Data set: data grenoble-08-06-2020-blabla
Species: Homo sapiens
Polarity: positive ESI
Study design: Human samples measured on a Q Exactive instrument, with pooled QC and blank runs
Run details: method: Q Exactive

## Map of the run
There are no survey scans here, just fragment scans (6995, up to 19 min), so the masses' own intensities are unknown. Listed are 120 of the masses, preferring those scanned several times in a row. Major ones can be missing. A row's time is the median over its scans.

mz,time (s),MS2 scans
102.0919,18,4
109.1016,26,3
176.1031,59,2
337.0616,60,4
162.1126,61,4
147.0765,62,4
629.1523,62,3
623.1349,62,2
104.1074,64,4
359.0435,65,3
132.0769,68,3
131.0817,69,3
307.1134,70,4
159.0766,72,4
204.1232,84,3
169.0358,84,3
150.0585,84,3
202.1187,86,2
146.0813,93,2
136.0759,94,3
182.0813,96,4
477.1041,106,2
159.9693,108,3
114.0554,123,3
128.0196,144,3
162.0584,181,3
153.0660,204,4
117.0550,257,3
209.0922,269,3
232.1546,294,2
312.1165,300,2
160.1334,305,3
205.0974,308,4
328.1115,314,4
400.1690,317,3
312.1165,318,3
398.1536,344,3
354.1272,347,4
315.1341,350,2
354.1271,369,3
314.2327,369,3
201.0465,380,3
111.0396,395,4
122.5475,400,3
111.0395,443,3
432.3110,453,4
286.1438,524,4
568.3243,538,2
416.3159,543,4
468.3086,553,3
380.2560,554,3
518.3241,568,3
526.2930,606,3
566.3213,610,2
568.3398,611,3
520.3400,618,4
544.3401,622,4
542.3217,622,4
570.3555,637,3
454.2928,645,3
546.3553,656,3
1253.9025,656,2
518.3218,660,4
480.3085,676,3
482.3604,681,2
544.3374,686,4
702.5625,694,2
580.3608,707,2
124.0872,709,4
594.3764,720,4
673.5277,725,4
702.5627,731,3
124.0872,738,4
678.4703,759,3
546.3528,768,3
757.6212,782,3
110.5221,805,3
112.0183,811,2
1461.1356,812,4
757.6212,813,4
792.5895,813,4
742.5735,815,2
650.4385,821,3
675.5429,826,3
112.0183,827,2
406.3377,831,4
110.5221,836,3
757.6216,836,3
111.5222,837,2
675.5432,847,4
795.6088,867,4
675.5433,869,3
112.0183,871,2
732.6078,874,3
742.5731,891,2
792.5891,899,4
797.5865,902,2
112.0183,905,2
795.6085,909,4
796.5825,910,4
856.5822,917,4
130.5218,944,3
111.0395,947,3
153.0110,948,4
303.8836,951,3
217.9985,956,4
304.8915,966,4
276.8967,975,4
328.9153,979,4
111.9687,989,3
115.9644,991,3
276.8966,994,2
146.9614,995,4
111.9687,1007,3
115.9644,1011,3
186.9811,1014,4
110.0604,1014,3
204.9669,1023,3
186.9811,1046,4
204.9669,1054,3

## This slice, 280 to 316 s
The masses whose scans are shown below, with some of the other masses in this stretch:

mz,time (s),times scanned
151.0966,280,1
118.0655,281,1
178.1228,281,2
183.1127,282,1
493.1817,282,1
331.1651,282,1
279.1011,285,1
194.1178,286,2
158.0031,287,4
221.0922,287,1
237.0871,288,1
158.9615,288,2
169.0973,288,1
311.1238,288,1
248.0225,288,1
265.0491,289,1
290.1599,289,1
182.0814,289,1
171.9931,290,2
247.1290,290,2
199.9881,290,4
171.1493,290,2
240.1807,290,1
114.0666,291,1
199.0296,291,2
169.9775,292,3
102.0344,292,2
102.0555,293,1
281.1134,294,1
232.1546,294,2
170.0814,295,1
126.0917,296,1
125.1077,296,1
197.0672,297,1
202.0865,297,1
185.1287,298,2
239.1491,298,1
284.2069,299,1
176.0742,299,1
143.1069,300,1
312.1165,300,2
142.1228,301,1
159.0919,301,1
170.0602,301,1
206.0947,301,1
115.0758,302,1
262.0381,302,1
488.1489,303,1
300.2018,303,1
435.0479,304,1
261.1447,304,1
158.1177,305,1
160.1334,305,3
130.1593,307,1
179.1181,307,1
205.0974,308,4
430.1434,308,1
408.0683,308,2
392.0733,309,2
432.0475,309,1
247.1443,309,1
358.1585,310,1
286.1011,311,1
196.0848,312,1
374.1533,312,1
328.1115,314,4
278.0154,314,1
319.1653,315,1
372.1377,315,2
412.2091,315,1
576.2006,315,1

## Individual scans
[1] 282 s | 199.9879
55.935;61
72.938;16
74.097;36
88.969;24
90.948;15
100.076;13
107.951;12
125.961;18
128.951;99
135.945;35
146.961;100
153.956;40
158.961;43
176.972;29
Reads as inorganic or metal-containing ion.

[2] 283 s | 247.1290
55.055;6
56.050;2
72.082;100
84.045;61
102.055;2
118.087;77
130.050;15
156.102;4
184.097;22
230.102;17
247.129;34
Likely gamma-glutamylvaline, CC(C)C(NC(=O)CCC(N)C(=O)O)C(=O)O (C10H18N2O5, [M+H]+). Likely class: Carboxylic acids and derivatives.
Candidates for C10H18N2O5 [M+H]+, with the chance of each: gamma-glutamylvaline, CC(C)C(NC(=O)CCC(N)C(=O)O)C(=O)O 0.71 | 2-amino-5-[[(1S)-1-carboxybutyl]amino]-5-oxopentanoic acid, CCCC(NC(=O)CCC(N)C(=O)O)C(=O)O 0.04 | none of these 0.25
Fragment ions: 55.055 = C4H7+ (loss of C6H12N2O5) | 72.082 = C4H10N+ valine immonium | 84.045 = C4H6NO+ (loss of C6H13NO4) | 118.087 = C5H12NO2+ (piece *NC(C(=O)O)C(C)C) | 130.050 = C5H8NO3+ (piece *C(=O)CCC(N)C(=O)O) | 156.102 = C8H14NO2+ (loss of C2H5NO3) | 184.097 = C9H14NO3+ (loss of CH5NO2) | 230.102 = C10H16NO5+ (loss of NH3) | 247.129 = precursor

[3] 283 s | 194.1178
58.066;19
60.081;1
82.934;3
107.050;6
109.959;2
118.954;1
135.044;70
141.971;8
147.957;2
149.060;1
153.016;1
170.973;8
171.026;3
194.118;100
[M]+ of C11H16NO2; best candidate, uncertain: (4-carboxyphenyl)methyl-trimethylazanium, C[N+](C)(C)Cc1ccc(C(=O)O)cc1.
Candidates for C11H16NO2 [M]+, with the chance of each: (4-carboxyphenyl)methyl-trimethylazanium, C[N+](C)(C)Cc1ccc(C(=O)O)cc1 0.56 | (3-carboxyphenyl)methyl-trimethylazanium, C[N+](C)(C)Cc1cccc(C(=O)O)c1 0.06 | none of these 0.38
Fragment ions: 58.066 = C3H8N+ (loss of C8H8O2) | 107.050 = C7H7O+ (loss of C4H9NO) | 135.044 = C8H7O2+ (loss of C3H9N) | 194.118 = precursor

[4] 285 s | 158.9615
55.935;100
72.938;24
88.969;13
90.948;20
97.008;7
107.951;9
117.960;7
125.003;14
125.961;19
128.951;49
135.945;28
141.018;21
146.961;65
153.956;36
Reads as salt cluster ion.

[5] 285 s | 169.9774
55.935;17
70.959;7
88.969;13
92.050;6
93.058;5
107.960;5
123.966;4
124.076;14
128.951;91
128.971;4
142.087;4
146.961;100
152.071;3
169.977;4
Reads as inorganic or metal-containing ion.

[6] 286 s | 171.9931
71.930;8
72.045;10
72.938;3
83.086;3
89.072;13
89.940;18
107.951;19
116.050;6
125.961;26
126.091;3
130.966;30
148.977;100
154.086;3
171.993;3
Reads as inorganic or metal-containing ion.

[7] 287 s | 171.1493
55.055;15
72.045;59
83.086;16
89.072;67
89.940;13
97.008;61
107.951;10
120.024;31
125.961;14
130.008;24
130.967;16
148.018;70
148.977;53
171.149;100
Likely formula C9H18N2O ([M+H]+, ion C9H19N2O+). Some main peaks are unassigned, so the spectrum may be mixed.

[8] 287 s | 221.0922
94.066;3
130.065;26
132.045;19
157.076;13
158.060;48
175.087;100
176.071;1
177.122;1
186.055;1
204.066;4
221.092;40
Likely formula C11H12N2O3 ([M+H]+, ion C11H13N2O3+). Likely class: Indoles and derivatives.
Candidates for C11H12N2O3 [M+H]+, with the chance of each: Oxindolylalanine, NC(CC1C(=O)Nc2ccccc21)C(=O)O 0.38 | O=C(O)C1CC2c3ccccc3NOC2N1 0.04 | 2-(3-amino-2-oxo-3,4-dihydro-1H-quinolin-4-yl)acetic acid, NC1C(=O)Nc2ccccc2C1CC(=O)O 0.04 | O=C(O)C1CC2(O)c3ccccc3NC2N1 0.03 | none of these 0.51
Fragment ions: 130.065 = C9H8N+ (loss of C2H5NO3) | 132.045 = C8H6NO+ (loss of C3H7NO2) | 157.076 = C10H9N2+ (loss of CH2O2 + H2O) | 158.060 = C10H8NO+ (loss of CH5NO2) | 175.087 = C10H11N2O+ (loss of CH2O2) | 221.092 = precursor

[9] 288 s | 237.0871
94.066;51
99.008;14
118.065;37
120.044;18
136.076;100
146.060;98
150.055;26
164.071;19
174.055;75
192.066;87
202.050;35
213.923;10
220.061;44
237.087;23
Neutral formula C11H12N2O4 ([M+H]+); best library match Formylkynurenine, SMILES NC(CC(=O)c1ccccc1NC=O)C(=O)O. Belongs to Organooxygen compounds.
Fragment ions: 94.066 = C6H8N+ (loss of C5H5NO4) | 99.008 = C4H3O3+ (loss of C7H10N2O) | 118.065 = C8H8N+ (loss of C3H5NO4) | 120.044 = C7H6NO+ (piece *c1ccccc1NC=O) | 136.076 = C8H10NO+ (loss of C3H3NO3) | 146.060 = C9H8NO+ (loss of C2H5NO3) | 150.055 = C8H8NO2+ (piece *C(=O)c1ccccc1NC=O) | 164.071 = C9H10NO2+ (piece *CC(=O)c1ccccc1NC=O) | 174.055 = C10H8NO2+ (loss of CH5NO2) | 192.066 = C10H10NO3+ (loss of CH3NO) | 202.050 = C11H8NO3+ (loss of H2O + NH3) | 220.061 = C11H10NO4+ (loss of NH3) | 237.087 = precursor

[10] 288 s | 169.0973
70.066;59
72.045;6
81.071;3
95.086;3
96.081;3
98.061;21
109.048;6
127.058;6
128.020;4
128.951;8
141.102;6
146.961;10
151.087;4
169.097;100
Composition C8H13N2O2+; not identified further.
Fragment ions: 70.066 = C4H8N+ (loss of C4H5NO2) | 72.045 = C3H6NO+ (loss of C5H7NO) | 81.071 = C6H9+ (loss of C2H4N2O2) | 95.086 = C7H11+ (loss of CH2N2O2) | 96.081 = C6H10N+ (loss of C2H3NO2) | 98.061 = C5H8NO+ (loss of C3H5NO) | 141.102 = C7H13N2O+ (loss of CO) | 151.087 = C8H11N2O+ (loss of H2O) | 169.097 = precursor

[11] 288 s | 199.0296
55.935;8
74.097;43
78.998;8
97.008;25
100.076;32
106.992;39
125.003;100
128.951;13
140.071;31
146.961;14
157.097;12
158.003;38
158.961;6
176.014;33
Not annotated.

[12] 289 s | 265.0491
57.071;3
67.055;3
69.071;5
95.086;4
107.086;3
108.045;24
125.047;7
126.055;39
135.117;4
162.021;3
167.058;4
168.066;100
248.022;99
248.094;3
Likely formula C8H9NO6S ([M+NH4]+, ion C8H13N2O6S+). Likely class: Organic sulfuric acids and derivatives.
Candidates for C8H9NO6S [M+NH4]+, with the chance of each: (5-acetamido-2-hydroxyphenyl) hydrogen sulfate, CC(=O)Nc1ccc(O)c(OS(=O)(=O)O)c1 0.17 | CC(=O)Nc1ccc(OS(=O)(=O)O)c(O)c1 (in silico) 0.11 | 4-(acetylamino)-3-hydroxyphenyl hydrogen sulfate, CC(=O)Nc1ccc(OS(=O)(=O)O)cc1O 0.05 | none of these 0.67
Fragment ions: 69.071 = C5H9+ (loss of C3H4N2O6S) | 108.045 = C6H6NO+ (loss of C2H7NO5S) | 126.055 = C6H8NO2+ (loss of C2H5NO4S) | 168.066 = C8H10NO3+ (loss of H3NO3S)

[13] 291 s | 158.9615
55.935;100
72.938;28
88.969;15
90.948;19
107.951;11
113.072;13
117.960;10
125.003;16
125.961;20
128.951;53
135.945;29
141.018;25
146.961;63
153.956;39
Reads as salt cluster ion.

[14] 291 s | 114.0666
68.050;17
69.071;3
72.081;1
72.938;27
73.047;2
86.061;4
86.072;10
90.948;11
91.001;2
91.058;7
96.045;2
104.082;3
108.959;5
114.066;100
Tentative composition C4H8N3O+.

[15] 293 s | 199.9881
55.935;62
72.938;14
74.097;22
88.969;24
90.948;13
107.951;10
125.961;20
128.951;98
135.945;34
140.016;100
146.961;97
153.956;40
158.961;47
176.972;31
Reads as inorganic or metal-containing ion.

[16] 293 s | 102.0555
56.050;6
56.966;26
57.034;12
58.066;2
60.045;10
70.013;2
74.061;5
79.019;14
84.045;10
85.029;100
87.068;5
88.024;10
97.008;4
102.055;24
Likely formula C4H7NO2 ([M+H]+, ion C4H8NO2+).
Candidates for C4H7NO2 [M+H]+, with the chance of each: Acetoacetamide, CC(=O)CC(N)=O 0.27 | none of these 0.73
Fragment ions: 56.050 = C3H6N+ (loss of CH2O2) | 57.034 = C3H5O+ (loss of CH3NO) | 60.045 = C2H6NO+ (loss of C2H2O) | 74.061 = C3H8NO+ (loss of CO) | 84.045 = C4H6NO+ (loss of H2O) | 85.029 = C4H5O2+ (loss of NH3) | 102.055 = precursor

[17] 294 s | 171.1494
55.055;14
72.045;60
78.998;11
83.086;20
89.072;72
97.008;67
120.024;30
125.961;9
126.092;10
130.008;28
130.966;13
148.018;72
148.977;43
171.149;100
Likely formula C9H18N2O ([M+H]+, ion C9H19N2O+).

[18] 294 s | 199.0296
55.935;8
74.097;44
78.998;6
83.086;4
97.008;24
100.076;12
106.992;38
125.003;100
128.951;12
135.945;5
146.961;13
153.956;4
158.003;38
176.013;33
No confident match or formula.

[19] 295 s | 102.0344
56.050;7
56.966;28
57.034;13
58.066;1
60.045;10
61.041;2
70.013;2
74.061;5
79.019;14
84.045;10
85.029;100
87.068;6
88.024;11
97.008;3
Not annotated.

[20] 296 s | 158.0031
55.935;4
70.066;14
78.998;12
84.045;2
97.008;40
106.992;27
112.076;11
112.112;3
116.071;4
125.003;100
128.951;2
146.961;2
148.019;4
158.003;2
No confident match or formula.

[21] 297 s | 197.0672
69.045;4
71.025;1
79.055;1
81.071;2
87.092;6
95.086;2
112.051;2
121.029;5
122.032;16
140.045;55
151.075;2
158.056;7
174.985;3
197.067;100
Likely formula C7H8N4O3 ([M+H]+, ion C7H9N4O3+). Likely class: Imidazopyrimidines.
Candidates for C7H8N4O3 [M+H]+, with the chance of each: 1,7-dimethyluric acid, Cn1c(=O)[nH]c2[nH]c(=O)n(C)c2c1=O 0.26 | 1,9-dimethyluric acid, Cn1c(=O)[nH]c2c([nH]c(=O)n2C)c1=O 0.05 | 1,3-dimethyluric acid, Cn1c(=O)c2[nH]c(=O)[nH]c2n(C)c1=O 0.04 | none of these 0.65
Fragment ions: 69.045 = C3H5N2+ (loss of C4H4N2O3) | 140.045 = C5H6N3O2+ (loss of C2H3NO) | 158.056 = C5H8N3O3+ (loss of C2HN) | 197.067 = precursor

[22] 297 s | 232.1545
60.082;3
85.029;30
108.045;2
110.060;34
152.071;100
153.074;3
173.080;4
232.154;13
Composition C11H22NO4+; not identified further. Likely class: Fatty Acyls.
Fragment ions: 85.029 = C4H5O2+ (loss of C7H17NO2) | 110.060 = C6H8NO+ | 152.071 = C8H10NO2+ | 232.154 = precursor

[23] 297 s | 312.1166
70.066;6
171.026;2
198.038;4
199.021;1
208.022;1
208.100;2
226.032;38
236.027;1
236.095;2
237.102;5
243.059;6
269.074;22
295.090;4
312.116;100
[M+H]+ of C17H17N3OS; best candidate, uncertain: 6-piperazin-1-ylbenzo[b][1,4]benzothiazepin-2-ol, Oc1ccc2c(c1)Sc1ccccc1C(N1CCNCC1)=N2. Likely class: Benzothiazepines.
Candidates for C17H17N3OS [M+H]+, with the chance of each: 6-piperazin-1-ylbenzo[b][1,4]benzothiazepin-2-ol, Oc1ccc2c(c1)Sc1ccccc1C(N1CCNCC1)=N2 0.68 | 6-piperazin-1-ylbenzo[b][1,4]benzothiazepin-9-ol, Oc1ccc2c(c1)Sc1ccccc1N=C2N1CCNCC1 0.05 | none of these 0.27
Fragment ions: 70.066 = C4H8N+ | 171.026 = C11H7S+ (loss of C6H11N3O) | 198.038 = C12H8NS+ (loss of C5H10N2O) | 226.032 = C13H8NOS+ (loss of C4H10N2) | 243.059 = C13H11N2OS+ (loss of C4H7N) | 312.116 = precursor

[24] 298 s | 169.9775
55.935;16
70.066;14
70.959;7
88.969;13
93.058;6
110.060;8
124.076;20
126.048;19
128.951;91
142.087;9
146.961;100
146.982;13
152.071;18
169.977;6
Reads as iron adduct ion (FeC4H6N2O2+).

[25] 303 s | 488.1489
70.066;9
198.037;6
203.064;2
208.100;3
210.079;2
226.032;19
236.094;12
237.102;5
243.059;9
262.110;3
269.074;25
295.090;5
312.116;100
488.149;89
Likely formula C23H25N3O7S ([M+H]+, ion C23H26N3O7S+). Likely class: Benzothiazepines.
Candidates for C23H25N3O7S [M+H]+, with the chance of each: O=C(O)C1OC(Oc2ccc3c(c2)Sc2ccccc2C(N2CCNCC2)=N3)C(O)C(O)C1O (in silico) 0.23 | none of these 0.77
Fragment ions: 70.066 = C4H8N+ | 226.032 = C13H8NOS+ | 236.094 = C15H12N2O+• | 237.102 = C15H13N2O+ | 243.059 = C13H11N2OS+ | 269.074 = C15H13N2OS+ | 312.116 = C22H16O2+• | 488.149 = precursor

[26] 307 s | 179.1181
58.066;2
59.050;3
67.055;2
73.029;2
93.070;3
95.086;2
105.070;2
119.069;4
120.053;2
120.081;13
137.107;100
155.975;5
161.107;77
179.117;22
Composition C10H15N2O+; not identified further. Likely class: Benzene and substituted derivatives.
Fragment ions: 120.081 = C8H10N+ (loss of C2H5NO) | 137.107 = C8H13N2+ (loss of C2H2O) | 161.107 = C10H13N2+ (loss of H2O) | 179.117 = precursor

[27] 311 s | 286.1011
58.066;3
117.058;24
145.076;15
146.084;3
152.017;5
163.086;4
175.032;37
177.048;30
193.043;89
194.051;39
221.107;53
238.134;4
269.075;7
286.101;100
Tentative composition C15H16N3OS+.
Fragment ions: 117.058 = C8H7N+• | 145.076 = C9H9N2+ (loss of C6H7NOS) | 152.017 = C7H6NOS+ (loss of C8H10N2) | 175.032 = C9H7N2S+ (loss of C6H9NO) | 177.048 = C9H9N2S+ (loss of C6H7NO) | 193.043 = C9H9N2OS+ (loss of C6H7N) | 194.051 = C9H10N2OS+• | 221.107 = C15H13N2+ (loss of H3NOS) | 238.134 = C15H16N3+ (loss of OS) | 269.075 = C15H13N2OS+ (loss of NH3) | 286.101 = precursor

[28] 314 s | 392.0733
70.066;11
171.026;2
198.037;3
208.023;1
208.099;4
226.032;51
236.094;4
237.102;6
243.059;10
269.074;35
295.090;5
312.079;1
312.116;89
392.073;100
Likely formula C17H17N3O4S2 ([M+H]+, ion C17H18N3O4S2+).

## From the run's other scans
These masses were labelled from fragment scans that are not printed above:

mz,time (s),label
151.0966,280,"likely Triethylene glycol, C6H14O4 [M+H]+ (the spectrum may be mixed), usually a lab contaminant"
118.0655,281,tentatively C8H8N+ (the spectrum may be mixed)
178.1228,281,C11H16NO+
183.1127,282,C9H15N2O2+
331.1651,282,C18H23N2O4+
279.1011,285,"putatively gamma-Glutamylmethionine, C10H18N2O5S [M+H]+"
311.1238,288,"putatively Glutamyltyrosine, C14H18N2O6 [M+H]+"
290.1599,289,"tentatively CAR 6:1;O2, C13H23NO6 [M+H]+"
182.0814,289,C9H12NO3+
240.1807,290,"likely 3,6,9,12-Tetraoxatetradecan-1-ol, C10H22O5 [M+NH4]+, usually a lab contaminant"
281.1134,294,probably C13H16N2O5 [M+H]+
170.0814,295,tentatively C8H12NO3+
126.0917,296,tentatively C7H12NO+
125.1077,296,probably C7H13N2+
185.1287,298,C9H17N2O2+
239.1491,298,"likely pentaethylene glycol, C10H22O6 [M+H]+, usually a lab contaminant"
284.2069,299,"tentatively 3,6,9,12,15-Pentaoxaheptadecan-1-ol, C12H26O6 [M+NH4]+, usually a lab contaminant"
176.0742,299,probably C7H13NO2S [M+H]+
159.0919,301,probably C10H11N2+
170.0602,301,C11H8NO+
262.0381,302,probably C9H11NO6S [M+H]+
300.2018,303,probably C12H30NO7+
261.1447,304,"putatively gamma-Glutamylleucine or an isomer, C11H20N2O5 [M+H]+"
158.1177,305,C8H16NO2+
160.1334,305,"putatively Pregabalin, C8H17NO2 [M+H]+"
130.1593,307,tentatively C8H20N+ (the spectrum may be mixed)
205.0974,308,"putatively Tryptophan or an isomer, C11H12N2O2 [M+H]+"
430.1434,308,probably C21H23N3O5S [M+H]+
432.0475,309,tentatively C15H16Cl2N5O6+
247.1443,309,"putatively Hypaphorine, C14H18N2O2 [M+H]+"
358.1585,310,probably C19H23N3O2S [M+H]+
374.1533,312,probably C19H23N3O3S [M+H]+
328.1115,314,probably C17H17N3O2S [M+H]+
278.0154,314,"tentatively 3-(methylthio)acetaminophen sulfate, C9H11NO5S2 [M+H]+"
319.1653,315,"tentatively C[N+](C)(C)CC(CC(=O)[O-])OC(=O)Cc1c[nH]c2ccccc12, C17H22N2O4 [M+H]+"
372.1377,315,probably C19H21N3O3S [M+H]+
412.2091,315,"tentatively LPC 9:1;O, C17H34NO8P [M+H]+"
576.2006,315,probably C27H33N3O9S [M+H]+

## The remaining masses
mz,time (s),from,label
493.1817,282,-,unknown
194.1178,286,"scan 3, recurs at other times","tentatively (4-carboxyphenyl)methyl-trimethylazanium, C11H16NO2 [M]+, usually a lab contaminant (perhaps background, or a peak's tail)"
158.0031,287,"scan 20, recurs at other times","unknown (perhaps background, or a peak's tail)"
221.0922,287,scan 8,probably C11H12N2O3 [M+H]+
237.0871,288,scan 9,"putatively Formylkynurenine, C11H12N2O4 [M+H]+"
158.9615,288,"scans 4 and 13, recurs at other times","probably a salt cluster ion (perhaps background, or a peak's tail)"
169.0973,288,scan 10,C8H13N2O2+
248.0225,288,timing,probably [M+H]+ of the molecule that gives 265.0491 (C8H9NO6S)
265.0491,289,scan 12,probably C8H9NO6S [M+NH4]+
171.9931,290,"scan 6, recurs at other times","probably an inorganic or metal-containing ion (perhaps background, or a peak's tail)"
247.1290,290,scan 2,"likely gamma-glutamylvaline, C10H18N2O5 [M+H]+"
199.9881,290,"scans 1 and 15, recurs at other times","probably an inorganic or metal-containing ion (perhaps background, or a peak's tail)"
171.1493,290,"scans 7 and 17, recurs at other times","probably C9H18N2O [M+H]+ (the spectrum may be mixed) (perhaps background, or a peak's tail)"
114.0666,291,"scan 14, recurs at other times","tentatively C4H8N3O+ (perhaps background, or a peak's tail)"
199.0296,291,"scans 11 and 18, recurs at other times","unknown (perhaps background, or a peak's tail)"
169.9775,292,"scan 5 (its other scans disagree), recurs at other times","probably an inorganic or metal-containing ion (perhaps background, or a peak's tail)"
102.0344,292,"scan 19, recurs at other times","unknown (perhaps background, or a peak's tail)"
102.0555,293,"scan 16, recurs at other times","probably C4H7NO2 [M+H]+ (perhaps background, or a peak's tail)"
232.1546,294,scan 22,C11H22NO4+
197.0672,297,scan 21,probably C7H8N4O3 [M+H]+
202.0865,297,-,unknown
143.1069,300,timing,probably [M+H-NH3]+ of the molecule that gives 160.1334 (putatively Pregabalin)
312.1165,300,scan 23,"tentatively 6-piperazin-1-ylbenzo[b][1,4]benzothiazepin-2-ol, C17H17N3OS [M+H]+"
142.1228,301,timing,probably [M+H-H2O]+ of the molecule that gives 160.1334 (putatively Pregabalin)
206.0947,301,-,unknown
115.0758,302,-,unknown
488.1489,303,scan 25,probably C23H25N3O7S [M+H]+
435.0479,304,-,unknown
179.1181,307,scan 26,C10H15N2O+
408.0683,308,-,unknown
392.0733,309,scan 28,probably C17H17N3O4S2 [M+H]+
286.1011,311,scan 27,tentatively C15H16N3OS+
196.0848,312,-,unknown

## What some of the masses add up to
- At 289 s, 2 masses probably come from one molecule, C8H9NO6S: 265.0491 [M+NH4]+ and 248.0225 [M+H]+.
- At 305 s, 3 masses probably come from one molecule, putatively Pregabalin (C8H17NO2): 160.1334 [M+H]+, 142.1228 [M+H-H2O]+ and 143.1069 [M+H-NH3]+.